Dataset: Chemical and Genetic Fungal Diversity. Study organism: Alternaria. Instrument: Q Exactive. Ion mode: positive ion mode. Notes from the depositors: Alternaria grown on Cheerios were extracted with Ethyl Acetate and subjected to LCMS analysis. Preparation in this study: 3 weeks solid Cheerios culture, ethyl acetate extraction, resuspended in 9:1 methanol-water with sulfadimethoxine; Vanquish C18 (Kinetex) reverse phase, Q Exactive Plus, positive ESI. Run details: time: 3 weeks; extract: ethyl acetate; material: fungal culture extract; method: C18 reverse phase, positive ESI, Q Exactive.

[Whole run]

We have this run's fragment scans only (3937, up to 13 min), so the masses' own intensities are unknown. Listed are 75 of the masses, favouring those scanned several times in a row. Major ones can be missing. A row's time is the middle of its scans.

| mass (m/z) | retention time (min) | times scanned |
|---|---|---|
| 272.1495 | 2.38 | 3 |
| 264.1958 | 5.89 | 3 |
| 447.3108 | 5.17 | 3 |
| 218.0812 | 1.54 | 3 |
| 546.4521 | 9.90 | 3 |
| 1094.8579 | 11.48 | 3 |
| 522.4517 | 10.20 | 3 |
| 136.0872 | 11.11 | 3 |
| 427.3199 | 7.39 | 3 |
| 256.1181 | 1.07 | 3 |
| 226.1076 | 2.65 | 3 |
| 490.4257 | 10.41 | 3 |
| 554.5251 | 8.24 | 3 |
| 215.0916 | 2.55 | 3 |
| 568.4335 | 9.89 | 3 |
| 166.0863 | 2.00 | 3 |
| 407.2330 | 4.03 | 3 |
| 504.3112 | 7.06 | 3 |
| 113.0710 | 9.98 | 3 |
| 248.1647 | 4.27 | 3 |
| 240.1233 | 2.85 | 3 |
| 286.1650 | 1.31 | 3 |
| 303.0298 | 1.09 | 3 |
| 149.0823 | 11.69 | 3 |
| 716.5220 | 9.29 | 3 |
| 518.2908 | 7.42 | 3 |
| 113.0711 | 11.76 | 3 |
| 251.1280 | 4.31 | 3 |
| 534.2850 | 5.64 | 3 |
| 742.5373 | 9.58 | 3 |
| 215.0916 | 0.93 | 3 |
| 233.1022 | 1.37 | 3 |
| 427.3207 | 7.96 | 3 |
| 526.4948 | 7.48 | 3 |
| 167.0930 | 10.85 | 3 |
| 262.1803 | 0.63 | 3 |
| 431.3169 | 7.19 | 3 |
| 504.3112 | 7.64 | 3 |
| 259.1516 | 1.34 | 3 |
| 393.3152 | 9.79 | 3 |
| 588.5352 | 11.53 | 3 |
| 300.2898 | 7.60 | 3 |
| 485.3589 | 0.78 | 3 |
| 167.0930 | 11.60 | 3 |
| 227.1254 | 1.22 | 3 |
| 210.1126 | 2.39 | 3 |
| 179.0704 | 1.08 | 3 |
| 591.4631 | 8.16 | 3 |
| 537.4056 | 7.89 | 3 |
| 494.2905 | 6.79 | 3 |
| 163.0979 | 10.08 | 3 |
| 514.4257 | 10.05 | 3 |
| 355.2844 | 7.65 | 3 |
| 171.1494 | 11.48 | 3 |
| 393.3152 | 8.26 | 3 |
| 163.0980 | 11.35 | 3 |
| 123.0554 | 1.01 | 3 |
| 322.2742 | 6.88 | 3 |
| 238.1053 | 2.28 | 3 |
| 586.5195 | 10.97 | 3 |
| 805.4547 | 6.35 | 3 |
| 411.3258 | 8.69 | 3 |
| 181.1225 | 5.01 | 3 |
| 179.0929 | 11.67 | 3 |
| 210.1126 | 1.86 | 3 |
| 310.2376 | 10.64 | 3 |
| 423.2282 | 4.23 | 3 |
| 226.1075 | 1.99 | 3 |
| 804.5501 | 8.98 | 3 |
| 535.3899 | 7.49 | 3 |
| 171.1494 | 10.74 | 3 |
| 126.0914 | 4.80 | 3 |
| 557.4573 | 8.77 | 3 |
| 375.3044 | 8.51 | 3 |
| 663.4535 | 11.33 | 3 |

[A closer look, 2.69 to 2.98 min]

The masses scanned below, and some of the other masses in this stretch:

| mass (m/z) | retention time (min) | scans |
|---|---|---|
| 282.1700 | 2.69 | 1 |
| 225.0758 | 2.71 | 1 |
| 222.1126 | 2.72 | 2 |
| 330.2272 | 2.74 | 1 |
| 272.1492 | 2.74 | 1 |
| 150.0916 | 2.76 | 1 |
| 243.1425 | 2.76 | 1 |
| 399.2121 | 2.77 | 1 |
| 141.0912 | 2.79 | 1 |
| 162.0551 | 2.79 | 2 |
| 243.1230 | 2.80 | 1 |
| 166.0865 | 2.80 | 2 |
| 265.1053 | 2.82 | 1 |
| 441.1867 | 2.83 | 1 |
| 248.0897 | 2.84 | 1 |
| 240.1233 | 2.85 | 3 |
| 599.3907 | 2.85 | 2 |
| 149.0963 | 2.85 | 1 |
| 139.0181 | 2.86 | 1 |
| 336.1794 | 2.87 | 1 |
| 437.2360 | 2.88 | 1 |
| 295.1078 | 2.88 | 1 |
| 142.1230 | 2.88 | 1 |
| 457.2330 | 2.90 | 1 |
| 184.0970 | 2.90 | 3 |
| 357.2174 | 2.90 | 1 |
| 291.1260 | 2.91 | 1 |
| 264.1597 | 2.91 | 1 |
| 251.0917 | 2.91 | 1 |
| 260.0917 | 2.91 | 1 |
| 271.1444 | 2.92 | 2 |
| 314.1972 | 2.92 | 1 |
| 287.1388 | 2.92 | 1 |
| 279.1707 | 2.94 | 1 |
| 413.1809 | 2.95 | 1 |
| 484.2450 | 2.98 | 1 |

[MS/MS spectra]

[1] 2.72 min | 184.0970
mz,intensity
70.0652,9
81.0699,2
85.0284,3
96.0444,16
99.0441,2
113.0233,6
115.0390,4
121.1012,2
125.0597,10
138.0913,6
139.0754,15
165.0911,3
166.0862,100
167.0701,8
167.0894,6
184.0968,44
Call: Likely formula C9H13NO3 ([M+H]+, ion C9H14NO3+). Confidence 0.80.
Possible structures for C9H13NO3 [M+H]+ (probability):
  3-Aipta, CC(=O)C1=C(O)C(C(C)C)NC1=O 16%
  something else 84%
Peak assignments:
  184.0968 C9H14NO3+ (precursor)
  167.0701 C9H11O3+ (loss of NH3)
  166.0862 C9H12NO2+ (loss of H2O)
  139.0754 C8H11O2+ (loss of CH3NO)
  138.0913 C8H12NO+ (loss of CH2O2)
  125.0597 C7H9O2+ (loss of C2H5NO)
  115.0390 C5H7O3+ (loss of C4H7N)
  113.0233 C5H5O3+ (loss of C4H9N)
  96.0444 C5H6NO+ (loss of C4H8O2)
  70.0652 C4H8N+ (loss of C5H6O3)

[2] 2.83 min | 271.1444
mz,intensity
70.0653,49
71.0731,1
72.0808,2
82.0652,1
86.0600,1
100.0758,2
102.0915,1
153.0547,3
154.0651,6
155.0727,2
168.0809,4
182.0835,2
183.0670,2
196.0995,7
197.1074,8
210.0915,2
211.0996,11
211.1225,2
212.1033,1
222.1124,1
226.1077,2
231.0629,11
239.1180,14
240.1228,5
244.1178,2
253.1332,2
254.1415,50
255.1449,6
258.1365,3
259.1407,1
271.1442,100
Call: Likely formula C16H18N2O2 ([M+H]+, ion C16H19N2O2+). Confidence 0.93.
Peak assignments:
  271.1442 C16H19N2O2+ (precursor)
  254.1415 C16H18N2O+•
  253.1332 C16H17N2O+ (loss of H2O)
  239.1180 C15H15N2O+ (loss of CH4O)
  211.0996 C14H13NO+•
  197.1074 C13H13N2+ (loss of C3H6O2)
  196.0995 C13H12N2+•
  168.0809 C12H10N+ (loss of C4H9NO2)
  154.0651 C11H8N+ (loss of C5H11NO2)
  100.0758 C5H10NO+ (loss of C11H9NO)
  70.0653 C4H8N+

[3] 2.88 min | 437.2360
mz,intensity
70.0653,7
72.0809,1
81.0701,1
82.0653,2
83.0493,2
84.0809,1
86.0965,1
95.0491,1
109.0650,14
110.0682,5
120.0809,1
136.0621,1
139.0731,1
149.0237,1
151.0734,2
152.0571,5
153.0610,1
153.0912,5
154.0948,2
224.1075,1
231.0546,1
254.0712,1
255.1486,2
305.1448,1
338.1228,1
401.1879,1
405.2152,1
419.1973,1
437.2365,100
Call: By mass alone: 153.0912 C9H13O2+, 136.0621 C5H6N5+, 120.0809 C8H10N+, 109.0650 C7H9O+, 86.0965 C5H12N+, 84.0809 C5H10N+, 83.0493 C5H7O+, 82.0653 C5H8N+, 81.0701 C6H9+, 72.0809 C4H10N+, 70.0653 C4H8N+. Possible markers: 70.0653 (proline immonium). No confident formula. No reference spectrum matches.

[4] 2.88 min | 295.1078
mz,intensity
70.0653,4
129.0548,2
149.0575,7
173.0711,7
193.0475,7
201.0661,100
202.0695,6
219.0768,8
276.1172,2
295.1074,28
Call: Likely formula C17H14N2O3 ([M+H]+, ion C17H15N2O3+). Confidence 0.90.
Peak assignments:
  295.1074 C17H15N2O3+ (precursor)
  219.0768 C11H11N2O3+ (loss of C6H4)
  201.0661 C11H9N2O2+ (loss of C6H6O)
  173.0711 C10H9N2O+ (loss of C7H6O2)

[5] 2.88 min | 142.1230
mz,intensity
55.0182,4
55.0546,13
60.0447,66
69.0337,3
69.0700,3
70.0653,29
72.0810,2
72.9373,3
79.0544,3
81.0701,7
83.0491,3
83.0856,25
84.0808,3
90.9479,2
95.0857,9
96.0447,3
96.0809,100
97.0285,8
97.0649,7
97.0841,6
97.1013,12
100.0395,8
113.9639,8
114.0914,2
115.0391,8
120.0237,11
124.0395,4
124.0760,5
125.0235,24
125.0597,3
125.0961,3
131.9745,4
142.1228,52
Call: Tentative composition C8H16NO+. Confidence 0.87.
Peak assignments:
  142.1228 C8H16NO+ (precursor)
  97.1013 C7H13+ (loss of CH3NO)
  97.0649 C6H9O+ (loss of C2H7N)
  96.0809 C6H10N+ (loss of C2H6O)
  95.0857 C7H11+ (loss of CH5NO)
  83.0856 C6H11+ (loss of C2H5NO)
  81.0701 C6H9+ (loss of C2H7NO)
  70.0653 C4H8N+ (loss of C4H8O)
  60.0447 C2H6NO+ (loss of C6H10)
  55.0546 C4H7+ (loss of C4H9NO)

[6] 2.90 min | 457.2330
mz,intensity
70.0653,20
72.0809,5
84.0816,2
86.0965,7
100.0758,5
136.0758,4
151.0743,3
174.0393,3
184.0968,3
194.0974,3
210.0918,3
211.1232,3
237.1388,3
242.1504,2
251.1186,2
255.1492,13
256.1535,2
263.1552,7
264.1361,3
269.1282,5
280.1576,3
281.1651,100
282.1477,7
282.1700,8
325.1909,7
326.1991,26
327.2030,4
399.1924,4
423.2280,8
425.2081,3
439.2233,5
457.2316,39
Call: Tentative composition C25H33N2O6+. Confidence 0.59.
Peak assignments:
  457.2316 C25H33N2O6+ (precursor)
  439.2233 C25H31N2O5+ (loss of H2O)
  399.1924 C22H27N2O5+ (loss of C3H6O)
  326.1991 C20H26N2O2+•
  325.1909 C20H25N2O2+ (loss of C5H8O4)
  281.1651 C18H21N2O+ (loss of C7H12O5)
  269.1282 C16H17N2O2+ (loss of C9H16O4)
  263.1552 C18H19N2+ (loss of C7H14O6)
  255.1492 C16H19N2O+
  136.0758 C8H10NO+
  100.0758 C5H10NO+
  86.0965 C5H12N+
  72.0809 C4H10N+
  70.0653 C4H8N+

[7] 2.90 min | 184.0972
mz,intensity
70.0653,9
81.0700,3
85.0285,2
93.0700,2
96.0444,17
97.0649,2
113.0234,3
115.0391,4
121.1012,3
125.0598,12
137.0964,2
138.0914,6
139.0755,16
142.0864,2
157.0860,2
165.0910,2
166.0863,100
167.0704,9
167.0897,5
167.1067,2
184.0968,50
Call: Likely formula C9H13NO3 ([M+H]+, ion C9H14NO3+). Confidence 0.80.
Possible structures for C9H13NO3 [M+H]+ (probability):
  3-Aipta, CC(=O)C1=C(O)C(C(C)C)NC1=O 16%
  something else 84%
Peak assignments:
  184.0968 C9H14NO3+ (precursor)
  167.0704 C9H11O3+ (loss of NH3)
  166.0863 C9H12NO2+ (loss of H2O)
  139.0755 C8H11O2+ (loss of CH3NO)
  138.0914 C8H12NO+ (loss of CH2O2)
  125.0598 C7H9O2+ (loss of C2H5NO)
  115.0391 C5H7O3+ (loss of C4H7N)
  96.0444 C5H6NO+ (loss of C4H8O2)
  70.0653 C4H8N+ (loss of C5H6O3)

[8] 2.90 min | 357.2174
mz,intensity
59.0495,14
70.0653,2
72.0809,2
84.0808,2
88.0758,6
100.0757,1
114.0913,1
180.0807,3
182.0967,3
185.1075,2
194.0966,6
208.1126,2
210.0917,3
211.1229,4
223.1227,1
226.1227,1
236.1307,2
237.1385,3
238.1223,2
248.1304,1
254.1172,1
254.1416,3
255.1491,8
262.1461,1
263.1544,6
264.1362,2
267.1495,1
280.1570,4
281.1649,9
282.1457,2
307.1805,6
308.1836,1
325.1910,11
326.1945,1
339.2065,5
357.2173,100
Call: Likely formula C21H28N2O3 ([M+H]+, ion C21H29N2O3+). Confidence 0.90.
Peak assignments:
  357.2173 C21H29N2O3+ (precursor)
  339.2065 C21H27N2O2+ (loss of H2O)
  325.1910 C20H25N2O2+ (loss of CH4O)
  307.1805 C20H23N2O+
  281.1649 C18H21N2O+ (loss of C3H8O2)
  280.1570 C18H20N2O+•
  267.1495 C17H19N2O+ (loss of C4H10O2)
  263.1544 C18H19N2+
  262.1461 C18H18N2+•
  255.1491 C16H19N2O+ (loss of C5H10O2)
  254.1416 C16H18N2O+•
  254.1172 C16H16NO2+ (loss of C5H13NO)
  238.1223 C16H16NO+ (loss of C5H13NO2)
  237.1385 C16H17N2+ (loss of C5H12O3)
  236.1307 C16H16N2+•
  226.1227 C15H16NO+ (loss of C6H13NO2)
  223.1227 C15H15N2+ (loss of C6H14O3)
  211.1229 C14H15N2+ (loss of C7H14O3)
  210.0917 C14H12NO+ (loss of C7H17NO2)
  208.1126 C15H14N+ (loss of C6H15NO3)
  194.0966 C14H12N+ (loss of C7H17NO3)
  185.1075 C12H13N2+ (loss of C9H16O3)
  182.0967 C13H12N+ (loss of C8H17NO3)
  180.0807 C13H10N+ (loss of C8H19NO3)
  114.0913 C6H12NO+
  100.0757 C5H10NO+
  88.0758 C4H10NO+
  84.0808 C5H10N+
  72.0809 C4H10N+
  70.0653 C4H8N+
  59.0495 C3H7O+

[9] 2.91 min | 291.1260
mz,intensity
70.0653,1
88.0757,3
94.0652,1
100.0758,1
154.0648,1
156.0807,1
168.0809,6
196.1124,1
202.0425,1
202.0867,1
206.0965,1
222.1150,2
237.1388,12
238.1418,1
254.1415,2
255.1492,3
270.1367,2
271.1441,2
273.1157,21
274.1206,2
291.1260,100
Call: Likely formula C16H19ClN2O ([M+H]+, ion C16H20ClN2O+). Confidence 0.95.
Peak assignments:
  291.1260 C16H20ClN2O+ (precursor)
  273.1157 C16H18ClN2+ (loss of H2O)
  255.1492 C16H19N2O+ (loss of HCl)
  237.1388 C16H17N2+
  196.1124 C14H14N+ (loss of C2H6ClNO)
  168.0809 C12H10N+ (loss of C4H10ClNO)
  100.0758 C5H10NO+ (loss of C11H10ClN)
  94.0652 C6H8N+ (loss of C10H12ClNO)
  88.0757 C4H10NO+
  70.0653 C4H8N+

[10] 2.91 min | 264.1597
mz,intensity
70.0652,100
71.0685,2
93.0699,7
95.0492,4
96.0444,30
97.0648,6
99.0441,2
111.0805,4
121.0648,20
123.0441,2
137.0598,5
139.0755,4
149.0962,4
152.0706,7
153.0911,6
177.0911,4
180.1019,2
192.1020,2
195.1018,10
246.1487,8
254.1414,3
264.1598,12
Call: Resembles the [M+H-H2O]+ spectrum of *N1C=CCC1 with * = one 11:1;O3 acyl chain (m/z 266.1751); the precursor differs by -H2. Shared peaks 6, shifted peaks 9. Ion formula C15H22NO3+. The link is tentative.
Peak assignments:
  264.1598 C15H22NO3+ (precursor)
  246.1487 C15H20NO2+ (loss of H2O)
  195.1018 C11H15O3+ (loss of C4H7N)
  180.1019 C10H14NO2+ (loss of C5H8O)
  177.0911 C11H13O2+ (loss of C4H9NO)
  152.0706 C8H10NO2+ (loss of C7H12O)
  149.0962 C10H13O+ (loss of C5H9NO2)
  139.0755 C8H11O2+ (loss of C7H11NO)
  121.0648 C8H9O+ (loss of C7H13NO2)
  111.0805 C7H11O+ (loss of C8H11NO2)
  99.0441 C5H7O2+ (loss of C10H15NO)
  97.0648 C6H9O+ (loss of C9H13NO2)
  96.0444 C5H6NO+ (loss of C10H16O2)
  95.0492 C6H7O+ (loss of C9H15NO2)
  93.0699 C7H9+ (loss of C8H13NO3)
  70.0652 C4H8N+ (loss of C11H14O3)

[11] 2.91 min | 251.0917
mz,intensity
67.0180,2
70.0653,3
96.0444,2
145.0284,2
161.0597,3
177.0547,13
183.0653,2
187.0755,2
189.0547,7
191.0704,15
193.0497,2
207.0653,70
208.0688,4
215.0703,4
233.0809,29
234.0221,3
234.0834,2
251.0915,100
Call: Likely formula C13H14O5 ([M+H]+, ion C13H15O5+). Confidence 0.97.
Peak assignments:
  251.0915 C13H15O5+ (precursor)
  233.0809 C13H13O4+ (loss of H2O)
  215.0703 C13H11O3+ (loss of 2 H2O)
  207.0653 C11H11O4+ (loss of C2H4O)
  191.0704 C11H11O3+ (loss of C2H4O2)
  189.0547 C11H9O3+ (loss of C2H6O2)
  177.0547 C10H9O3+ (loss of C3H6O2)

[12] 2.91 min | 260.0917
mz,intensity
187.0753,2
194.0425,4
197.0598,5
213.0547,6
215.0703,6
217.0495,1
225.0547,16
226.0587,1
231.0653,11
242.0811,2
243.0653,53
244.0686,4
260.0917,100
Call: The ion is C14H14NO4+. Confidence 1.00.
Peak assignments:
  260.0917 C14H14NO4+ (precursor)
  243.0653 C14H11O4+ (loss of NH3)
  231.0653 C13H11O4+ (loss of CH3N)
  225.0547 C14H9O3+ (loss of H2O + NH3)
  215.0703 C13H11O3+ (loss of CH3NO)
  213.0547 C13H9O3+ (loss of CH5NO)
  197.0598 C13H9O2+ (loss of CH5NO2)

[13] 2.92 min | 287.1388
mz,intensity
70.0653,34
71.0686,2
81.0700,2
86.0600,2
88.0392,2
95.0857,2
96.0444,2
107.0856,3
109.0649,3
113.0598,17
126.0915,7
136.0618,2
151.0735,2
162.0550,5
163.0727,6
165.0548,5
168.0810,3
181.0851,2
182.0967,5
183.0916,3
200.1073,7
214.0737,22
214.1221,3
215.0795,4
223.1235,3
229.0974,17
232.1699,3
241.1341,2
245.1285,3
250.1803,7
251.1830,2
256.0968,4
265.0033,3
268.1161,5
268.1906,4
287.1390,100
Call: Likely formula C16H18N2O3 ([M+H]+, ion C16H19N2O3+). Confidence 0.71.
Peak assignments:
  287.1390 C16H19N2O3+ (precursor)
  256.0968 C15H14NO3+ (loss of CH5N)
  245.1285 C14H17N2O2+ (loss of C2H2O)
  241.1341 C15H17N2O+ (loss of CH2O2)
  229.0974 C13H13N2O2+ (loss of C3H6O)
  223.1235 C15H15N2+ (loss of CH2O2 + H2O)
  214.1221 C14H16NO+ (loss of C2H3NO2)
  214.0737 C12H10N2O2+•
  200.1073 C13H14NO+ (loss of C3H5NO2)
  183.0916 C12H11N2+ (loss of C4H8O3)
  182.0967 C13H12N+ (loss of C3H7NO3)
  181.0851 C10H13O3+ (loss of C6H6N2)
  168.0810 C12H10N+ (loss of C4H9NO3)
  165.0548 C9H9O3+ (loss of C7H10N2)
  162.0550 C9H8NO2+ (loss of C7H11NO)
  126.0915 C7H12NO+ (loss of C9H7NO2)
  113.0598 C6H9O2+ (loss of C10H10N2O)
  109.0649 C7H9O+ (loss of C9H10N2O2)
  107.0856 C8H11+ (loss of C8H8N2O3)
  96.0444 C5H6NO+ (loss of C11H13NO2)
  95.0857 C7H11+ (loss of C9H8N2O3)
  88.0392 C3H6NO2+ (loss of C13H13NO)
  86.0600 C4H8NO+
  81.0700 C6H9+
  70.0653 C4H8N+

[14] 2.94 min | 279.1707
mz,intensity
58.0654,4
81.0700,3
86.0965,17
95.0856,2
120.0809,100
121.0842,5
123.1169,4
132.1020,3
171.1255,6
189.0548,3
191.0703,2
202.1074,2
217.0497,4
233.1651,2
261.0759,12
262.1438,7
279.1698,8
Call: Likely formula C15H22N2O3 ([M+H]+, ion C15H23N2O3+). Confidence 0.97. Class: Carboxylic acids and derivatives.
Peak assignments:
  279.1698 C15H23N2O3+ (precursor)
  262.1438 C15H20NO3+ (loss of NH3)
  120.0809 C8H10N+ (loss of C7H13NO3)
  86.0965 C5H12N+ (loss of C10H11NO3)

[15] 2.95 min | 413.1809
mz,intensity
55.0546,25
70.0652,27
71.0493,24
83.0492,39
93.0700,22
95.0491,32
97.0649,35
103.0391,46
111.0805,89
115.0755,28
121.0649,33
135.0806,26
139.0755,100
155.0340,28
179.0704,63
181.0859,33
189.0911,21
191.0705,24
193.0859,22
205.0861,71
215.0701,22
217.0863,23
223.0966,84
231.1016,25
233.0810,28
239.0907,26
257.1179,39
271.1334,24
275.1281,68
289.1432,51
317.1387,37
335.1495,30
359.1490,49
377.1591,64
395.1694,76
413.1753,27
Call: Ion C20H29O9+; neutral C20H28O9, RDBE 7; structure open.
Peak assignments:
  395.1694 C20H27O8+ (loss of H2O)
  377.1591 C20H25O7+ (loss of 2 H2O)
  359.1490 C20H23O6+ (loss of 3 H2O)
  335.1495 C18H23O6+ (loss of C2H6O3)
  317.1387 C18H21O5+
  289.1432 C17H21O4+ (loss of C3H8O5)
  275.1281 C16H19O4+ (loss of C4H10O5)
  271.1334 C17H19O3+
  239.0907 C12H15O5+ (loss of C8H14O4)
  233.0810 C13H13O4+ (loss of C7H16O5)
  231.1016 C14H15O3+ (loss of C6H14O6)
  223.0966 C12H15O4+ (loss of C8H14O5)
  217.0863 C13H13O3+ (loss of C7H16O6)
  215.0701 C13H11O3+
  205.0861 C12H13O3+
  193.0859 C11H13O3+
  191.0705 C11H11O3+
  189.0911 C12H13O2+
  181.0859 C10H13O3+
  179.0704 C10H11O3+
  155.0340 C7H7O4+
  139.0755 C8H11O2+
  135.0806 C9H11O+
  121.0649 C8H9O+
  115.0755 C6H11O2+
  111.0805 C7H11O+
  103.0391 C4H7O3+
  97.0649 C6H9O+
  95.0491 C6H7O+
  93.0700 C7H9+
  83.0492 C5H7O+
  71.0493 C4H7O+
  55.0546 C4H7+

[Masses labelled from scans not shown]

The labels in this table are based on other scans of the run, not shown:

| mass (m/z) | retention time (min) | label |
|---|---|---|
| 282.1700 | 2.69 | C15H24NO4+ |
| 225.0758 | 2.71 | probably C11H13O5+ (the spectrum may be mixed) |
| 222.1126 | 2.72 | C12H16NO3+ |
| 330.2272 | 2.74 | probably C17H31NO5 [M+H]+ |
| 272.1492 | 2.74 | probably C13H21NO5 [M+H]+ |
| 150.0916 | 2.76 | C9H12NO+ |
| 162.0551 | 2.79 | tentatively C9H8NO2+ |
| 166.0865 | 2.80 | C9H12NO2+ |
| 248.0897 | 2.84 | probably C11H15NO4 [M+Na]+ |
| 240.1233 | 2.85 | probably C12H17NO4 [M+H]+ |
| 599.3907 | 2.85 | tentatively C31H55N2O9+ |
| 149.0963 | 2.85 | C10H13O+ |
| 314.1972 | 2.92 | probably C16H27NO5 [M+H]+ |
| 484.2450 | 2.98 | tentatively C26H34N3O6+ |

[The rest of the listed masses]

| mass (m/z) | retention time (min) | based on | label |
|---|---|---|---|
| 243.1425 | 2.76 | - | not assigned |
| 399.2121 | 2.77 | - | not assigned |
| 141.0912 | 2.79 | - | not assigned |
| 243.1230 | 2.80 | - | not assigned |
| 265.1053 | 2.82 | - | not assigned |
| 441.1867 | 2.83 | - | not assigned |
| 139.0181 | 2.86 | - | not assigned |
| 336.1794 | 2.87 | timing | probably [M+Na]+ of the molecule that gives 314.1972 (C16H27NO5) |
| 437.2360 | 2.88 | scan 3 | not assigned |
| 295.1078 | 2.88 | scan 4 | probably C17H14N2O3 [M+H]+ |
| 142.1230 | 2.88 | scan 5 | tentatively C8H16NO+ |
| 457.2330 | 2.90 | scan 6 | tentatively C25H33N2O6+ |
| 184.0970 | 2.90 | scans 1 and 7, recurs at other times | probably C9H13NO3 [M+H]+ (perhaps background, or a peak's tail) |
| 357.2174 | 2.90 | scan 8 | probably C21H28N2O3 [M+H]+ |
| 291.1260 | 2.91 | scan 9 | probably C16H19ClN2O [M+H]+ |
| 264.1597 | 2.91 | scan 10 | C15H22NO3+ |
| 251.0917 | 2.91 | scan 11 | probably C13H14O5 [M+H]+ |
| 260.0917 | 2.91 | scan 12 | C14H14NO4+ |
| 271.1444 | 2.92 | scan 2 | probably C16H18N2O2 [M+H]+ |
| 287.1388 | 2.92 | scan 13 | probably C16H18N2O3 [M+H]+ |
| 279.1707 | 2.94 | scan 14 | probably C15H22N2O3 [M+H]+ |
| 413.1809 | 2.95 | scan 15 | C20H29O9+ |

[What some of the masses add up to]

- At 2.92 min, 2 masses probably come from one molecule, C16H27NO5: 314.1972 [M+H]+ and 336.1794 [M+Na]+.